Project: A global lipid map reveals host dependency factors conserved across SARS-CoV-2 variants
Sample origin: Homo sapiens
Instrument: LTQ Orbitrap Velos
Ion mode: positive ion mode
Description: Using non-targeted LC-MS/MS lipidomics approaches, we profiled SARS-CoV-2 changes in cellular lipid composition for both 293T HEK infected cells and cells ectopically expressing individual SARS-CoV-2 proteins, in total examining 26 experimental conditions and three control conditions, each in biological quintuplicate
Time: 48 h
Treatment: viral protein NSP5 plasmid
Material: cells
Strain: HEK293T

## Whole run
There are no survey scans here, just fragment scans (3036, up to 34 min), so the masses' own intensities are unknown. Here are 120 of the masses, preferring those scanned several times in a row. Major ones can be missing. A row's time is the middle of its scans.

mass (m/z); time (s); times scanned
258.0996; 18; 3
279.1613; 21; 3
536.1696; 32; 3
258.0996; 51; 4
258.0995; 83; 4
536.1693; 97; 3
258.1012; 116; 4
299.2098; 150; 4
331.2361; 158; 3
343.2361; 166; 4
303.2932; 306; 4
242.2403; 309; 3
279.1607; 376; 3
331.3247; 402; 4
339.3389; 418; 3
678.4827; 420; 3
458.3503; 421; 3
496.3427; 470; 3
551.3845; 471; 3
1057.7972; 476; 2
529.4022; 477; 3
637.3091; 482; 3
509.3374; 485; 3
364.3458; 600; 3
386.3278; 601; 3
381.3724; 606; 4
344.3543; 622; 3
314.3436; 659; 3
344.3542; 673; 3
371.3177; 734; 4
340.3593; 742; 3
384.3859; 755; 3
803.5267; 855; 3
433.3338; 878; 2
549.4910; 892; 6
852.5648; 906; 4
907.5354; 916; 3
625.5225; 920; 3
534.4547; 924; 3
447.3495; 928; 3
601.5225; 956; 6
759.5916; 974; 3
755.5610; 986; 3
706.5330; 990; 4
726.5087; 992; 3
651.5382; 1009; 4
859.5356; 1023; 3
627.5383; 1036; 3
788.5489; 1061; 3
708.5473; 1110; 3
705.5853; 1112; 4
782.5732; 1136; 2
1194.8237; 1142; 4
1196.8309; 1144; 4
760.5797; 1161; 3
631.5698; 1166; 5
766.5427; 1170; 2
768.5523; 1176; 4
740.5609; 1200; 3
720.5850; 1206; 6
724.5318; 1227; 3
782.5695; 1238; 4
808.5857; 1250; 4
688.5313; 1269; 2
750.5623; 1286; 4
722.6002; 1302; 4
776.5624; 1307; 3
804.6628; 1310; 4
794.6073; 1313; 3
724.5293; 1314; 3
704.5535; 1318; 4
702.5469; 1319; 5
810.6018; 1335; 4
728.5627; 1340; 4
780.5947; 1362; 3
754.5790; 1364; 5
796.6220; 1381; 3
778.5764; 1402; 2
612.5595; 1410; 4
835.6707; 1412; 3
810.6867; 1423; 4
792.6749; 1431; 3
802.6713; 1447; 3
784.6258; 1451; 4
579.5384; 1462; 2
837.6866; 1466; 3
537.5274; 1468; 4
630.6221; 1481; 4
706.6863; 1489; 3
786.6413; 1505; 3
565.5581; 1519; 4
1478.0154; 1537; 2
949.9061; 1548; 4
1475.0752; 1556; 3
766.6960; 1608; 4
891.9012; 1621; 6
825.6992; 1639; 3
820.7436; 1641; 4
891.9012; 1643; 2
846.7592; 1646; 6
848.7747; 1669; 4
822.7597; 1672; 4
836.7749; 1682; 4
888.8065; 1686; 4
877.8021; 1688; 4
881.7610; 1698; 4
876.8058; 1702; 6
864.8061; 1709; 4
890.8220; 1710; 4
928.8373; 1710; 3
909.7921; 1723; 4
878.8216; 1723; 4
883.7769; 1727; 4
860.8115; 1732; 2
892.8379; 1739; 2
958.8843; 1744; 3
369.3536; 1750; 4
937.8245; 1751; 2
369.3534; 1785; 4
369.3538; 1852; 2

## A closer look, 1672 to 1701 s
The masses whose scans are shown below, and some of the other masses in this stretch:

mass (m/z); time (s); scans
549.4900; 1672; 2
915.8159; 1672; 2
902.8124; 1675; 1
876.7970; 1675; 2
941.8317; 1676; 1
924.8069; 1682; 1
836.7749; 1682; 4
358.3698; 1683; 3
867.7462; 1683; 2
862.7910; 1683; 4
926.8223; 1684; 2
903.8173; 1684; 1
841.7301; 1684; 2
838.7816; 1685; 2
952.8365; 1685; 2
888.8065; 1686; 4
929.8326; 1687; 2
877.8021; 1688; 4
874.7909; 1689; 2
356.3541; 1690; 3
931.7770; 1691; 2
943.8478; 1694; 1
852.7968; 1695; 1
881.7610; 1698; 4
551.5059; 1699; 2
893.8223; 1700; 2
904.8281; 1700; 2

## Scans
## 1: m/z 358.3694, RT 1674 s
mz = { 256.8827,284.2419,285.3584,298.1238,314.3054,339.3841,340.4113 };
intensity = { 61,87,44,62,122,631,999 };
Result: Tentative composition C22H48NO2+. This scan alone may not settle the call.

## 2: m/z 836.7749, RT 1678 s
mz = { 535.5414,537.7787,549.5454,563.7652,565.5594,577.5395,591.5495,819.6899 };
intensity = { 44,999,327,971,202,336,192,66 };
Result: Tentative composition C52H102NO6+. This scan alone may not settle the call.

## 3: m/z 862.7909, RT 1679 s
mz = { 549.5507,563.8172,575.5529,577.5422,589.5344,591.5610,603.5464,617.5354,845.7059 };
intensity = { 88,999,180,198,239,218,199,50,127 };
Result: Tentative composition C54H104NO6+. This scan alone may not settle the call. Some main peaks are unassigned, so the spectrum may be mixed.

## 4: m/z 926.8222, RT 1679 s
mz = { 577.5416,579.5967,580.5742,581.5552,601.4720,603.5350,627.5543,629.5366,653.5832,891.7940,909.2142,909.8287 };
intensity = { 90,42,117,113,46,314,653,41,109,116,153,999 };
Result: Ion formula C59H108NO6+; adduct and structure open. This scan alone may not settle the call.

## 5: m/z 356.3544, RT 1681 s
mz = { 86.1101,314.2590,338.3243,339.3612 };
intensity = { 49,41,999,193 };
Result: Tentative composition C22H46NO2+. Some main peaks are unassigned, so the spectrum may be mixed.

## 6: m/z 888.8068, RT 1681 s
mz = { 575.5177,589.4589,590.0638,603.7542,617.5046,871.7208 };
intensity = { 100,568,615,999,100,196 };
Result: Ion formula C56H106NO6+; adduct and structure open. This scan alone may not settle the call. Some main peaks are unassigned, so the spectrum may be mixed.

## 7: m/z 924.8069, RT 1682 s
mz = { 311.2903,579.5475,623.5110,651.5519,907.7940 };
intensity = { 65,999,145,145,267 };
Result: Tentative composition C59H106NO6+. This scan alone may not settle the call.

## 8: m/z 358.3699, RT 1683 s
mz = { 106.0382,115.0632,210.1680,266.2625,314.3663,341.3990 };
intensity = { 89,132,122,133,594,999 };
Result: Ion formula C22H48NO2+; adduct and structure open. This scan alone may not settle the call.

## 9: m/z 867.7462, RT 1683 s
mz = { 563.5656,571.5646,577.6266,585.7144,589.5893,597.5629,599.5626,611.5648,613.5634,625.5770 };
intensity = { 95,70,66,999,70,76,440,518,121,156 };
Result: Ion formula C54H100NaO6+; adduct and structure open. This scan alone may not settle the call.

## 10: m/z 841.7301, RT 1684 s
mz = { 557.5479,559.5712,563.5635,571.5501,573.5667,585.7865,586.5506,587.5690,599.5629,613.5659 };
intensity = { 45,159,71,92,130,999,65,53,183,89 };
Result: Ion formula C52H98NaO6+; adduct and structure open. This scan alone may not settle the call. Some main peaks are unassigned, so the spectrum may be mixed.

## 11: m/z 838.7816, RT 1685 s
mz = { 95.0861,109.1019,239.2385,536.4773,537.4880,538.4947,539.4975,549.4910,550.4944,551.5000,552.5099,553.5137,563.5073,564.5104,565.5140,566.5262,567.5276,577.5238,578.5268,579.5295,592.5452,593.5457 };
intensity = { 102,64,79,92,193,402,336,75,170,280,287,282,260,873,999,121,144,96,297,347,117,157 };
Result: Tentative composition C52H102NO6+. The selected precursor is its M+2 isotope peak.

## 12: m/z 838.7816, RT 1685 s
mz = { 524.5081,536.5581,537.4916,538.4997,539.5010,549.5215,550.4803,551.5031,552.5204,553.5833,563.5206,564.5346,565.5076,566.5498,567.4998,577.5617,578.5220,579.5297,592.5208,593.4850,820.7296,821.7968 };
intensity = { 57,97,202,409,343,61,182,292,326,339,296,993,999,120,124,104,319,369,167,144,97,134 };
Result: Tentative composition C52H102NO6+. The selected precursor is its M+2 isotope peak.

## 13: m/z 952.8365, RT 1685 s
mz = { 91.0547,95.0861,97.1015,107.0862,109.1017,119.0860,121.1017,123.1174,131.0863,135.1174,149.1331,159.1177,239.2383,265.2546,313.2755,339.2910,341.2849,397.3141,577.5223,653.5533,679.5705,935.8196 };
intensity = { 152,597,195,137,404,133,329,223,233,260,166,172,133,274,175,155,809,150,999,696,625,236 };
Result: Level 3: TG 58:6 | C61H106O6 | [M+NH4]+.
Assigned peaks: m/z 679.5705 C45H75O4+; m/z 653.5533 C43H73O4+; m/z 577.5223 C37H69O4+; m/z 341.2849 C24H37O+; m/z 339.2910 C21H39O3+; m/z 313.2755 C19H37O3+; m/z 265.2546 C18H33O+; m/z 239.2383 C16H31O+; m/z 159.1177 C12H15+; m/z 149.1331 C11H17+; m/z 135.1174 C10H15+; m/z 131.0863 C10H11+; m/z 123.1174 C9H15+; m/z 121.1017 C9H13+; m/z 119.0860 C9H11+; m/z 109.1017 C8H13+; m/z 107.0862 C8H11+; m/z 97.1015 C7H13+; m/z 95.0861 C7H11+; m/z 91.0547 C7H7+

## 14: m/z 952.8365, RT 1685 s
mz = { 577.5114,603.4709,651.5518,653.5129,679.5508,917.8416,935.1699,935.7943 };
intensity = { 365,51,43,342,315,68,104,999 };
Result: Tentative composition C61H110NO6+.

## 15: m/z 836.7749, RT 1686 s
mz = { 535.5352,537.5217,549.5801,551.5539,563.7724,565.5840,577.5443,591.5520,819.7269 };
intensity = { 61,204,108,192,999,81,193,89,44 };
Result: Tentative composition C52H102NO6+. This scan alone may not settle the call. Some main peaks are unassigned, so the spectrum may be mixed.

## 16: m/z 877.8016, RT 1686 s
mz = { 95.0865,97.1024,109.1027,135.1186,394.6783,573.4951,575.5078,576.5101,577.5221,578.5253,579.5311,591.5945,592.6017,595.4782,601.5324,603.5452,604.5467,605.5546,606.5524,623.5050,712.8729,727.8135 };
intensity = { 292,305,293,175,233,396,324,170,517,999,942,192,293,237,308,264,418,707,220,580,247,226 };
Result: Tentative composition C54H105N2O6+. This scan alone may not settle the call.

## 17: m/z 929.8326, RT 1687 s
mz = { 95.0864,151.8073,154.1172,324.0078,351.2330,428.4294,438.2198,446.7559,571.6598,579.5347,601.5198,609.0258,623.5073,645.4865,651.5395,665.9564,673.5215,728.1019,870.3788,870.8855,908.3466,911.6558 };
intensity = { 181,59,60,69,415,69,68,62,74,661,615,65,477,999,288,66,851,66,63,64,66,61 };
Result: Tentative composition C58H109N2O6+. This ion alone may not settle the call.

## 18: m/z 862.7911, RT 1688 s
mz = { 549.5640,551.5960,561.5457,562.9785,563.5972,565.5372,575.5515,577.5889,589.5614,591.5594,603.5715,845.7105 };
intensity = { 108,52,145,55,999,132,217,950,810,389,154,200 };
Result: Tentative composition C54H104NO6+.

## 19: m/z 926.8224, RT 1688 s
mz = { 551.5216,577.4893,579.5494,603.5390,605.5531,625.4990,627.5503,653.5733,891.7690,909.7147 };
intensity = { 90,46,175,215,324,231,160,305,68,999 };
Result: Ion formula C59H108NO6+; adduct and structure open. Some main peaks are unassigned, so the spectrum may be mixed.

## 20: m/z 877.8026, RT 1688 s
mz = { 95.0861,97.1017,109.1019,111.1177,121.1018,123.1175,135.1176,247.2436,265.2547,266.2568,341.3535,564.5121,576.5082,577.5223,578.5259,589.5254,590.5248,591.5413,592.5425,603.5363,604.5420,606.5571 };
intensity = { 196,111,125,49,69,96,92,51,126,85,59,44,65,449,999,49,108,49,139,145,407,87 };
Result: Tentative composition C54H105N2O6+. This ion alone may not settle the call.
Assigned peaks: m/z 577.5223 C37H69O4+; m/z 265.2547 C18H33O+; m/z 247.2436 C18H31+; m/z 135.1176 C10H15+; m/z 123.1175 C9H15+; m/z 121.1018 C9H13+; m/z 111.1177 C8H15+; m/z 109.1019 C8H13+; m/z 97.1017 C7H13+; m/z 95.0861 C7H11+

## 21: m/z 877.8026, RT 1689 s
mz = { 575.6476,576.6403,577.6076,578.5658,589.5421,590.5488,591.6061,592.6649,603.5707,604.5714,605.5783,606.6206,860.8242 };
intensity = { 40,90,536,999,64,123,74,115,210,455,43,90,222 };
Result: Tentative composition C54H105N2O6+. This ion alone may not settle the call.
Assigned peaks: m/z 606.6206 C40H80NO2+; m/z 604.5714 C39H74NO3+; m/z 603.5707 C35H75N2O5+; m/z 589.5421 C35H73O6+; m/z 577.6076 C38H77N2O+

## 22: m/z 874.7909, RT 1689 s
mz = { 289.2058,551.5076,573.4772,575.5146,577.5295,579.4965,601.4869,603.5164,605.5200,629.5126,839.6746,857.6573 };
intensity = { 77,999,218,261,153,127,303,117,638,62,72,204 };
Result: Ion formula C55H104NO6+; adduct and structure open.

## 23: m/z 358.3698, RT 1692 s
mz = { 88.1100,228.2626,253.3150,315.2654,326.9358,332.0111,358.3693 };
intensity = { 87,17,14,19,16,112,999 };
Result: Tentative composition C22H48NO2+.

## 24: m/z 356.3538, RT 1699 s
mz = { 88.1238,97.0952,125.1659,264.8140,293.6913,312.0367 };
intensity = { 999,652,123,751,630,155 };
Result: Tentative composition C22H46NO2+.

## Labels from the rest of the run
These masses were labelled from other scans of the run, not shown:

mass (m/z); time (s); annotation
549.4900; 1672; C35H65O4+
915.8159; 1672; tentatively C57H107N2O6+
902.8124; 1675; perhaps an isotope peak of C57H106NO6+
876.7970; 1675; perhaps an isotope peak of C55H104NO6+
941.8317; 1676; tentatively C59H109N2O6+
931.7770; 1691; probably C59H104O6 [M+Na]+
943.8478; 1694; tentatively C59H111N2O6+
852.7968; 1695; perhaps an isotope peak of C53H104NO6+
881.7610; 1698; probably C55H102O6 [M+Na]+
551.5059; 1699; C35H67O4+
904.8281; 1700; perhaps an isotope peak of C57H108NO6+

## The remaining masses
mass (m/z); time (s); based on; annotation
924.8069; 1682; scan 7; tentatively C59H106NO6+
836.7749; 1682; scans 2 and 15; tentatively C52H102NO6+
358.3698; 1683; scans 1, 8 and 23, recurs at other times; tentatively C22H48NO2+ (perhaps background, or a peak's tail)
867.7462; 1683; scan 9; probably C54H100NaO6+
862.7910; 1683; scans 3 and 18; tentatively C54H104NO6+ (the spectrum may be mixed)
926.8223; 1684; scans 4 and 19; probably C59H108NO6+
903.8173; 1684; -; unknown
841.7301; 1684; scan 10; probably C52H98NaO6+ (the spectrum may be mixed)
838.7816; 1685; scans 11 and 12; perhaps an isotope peak of C52H102NO6+
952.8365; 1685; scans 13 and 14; TG 58:6, C61H106O6 [M+NH4]+
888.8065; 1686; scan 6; probably C56H106NO6+ (the spectrum may be mixed)
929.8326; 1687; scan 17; tentatively C58H109N2O6+
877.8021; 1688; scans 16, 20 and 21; tentatively C54H105N2O6+
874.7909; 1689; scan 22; probably C55H104NO6+
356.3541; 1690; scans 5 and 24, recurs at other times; tentatively C22H46NO2+ (the spectrum may be mixed) (perhaps background, or a peak's tail)
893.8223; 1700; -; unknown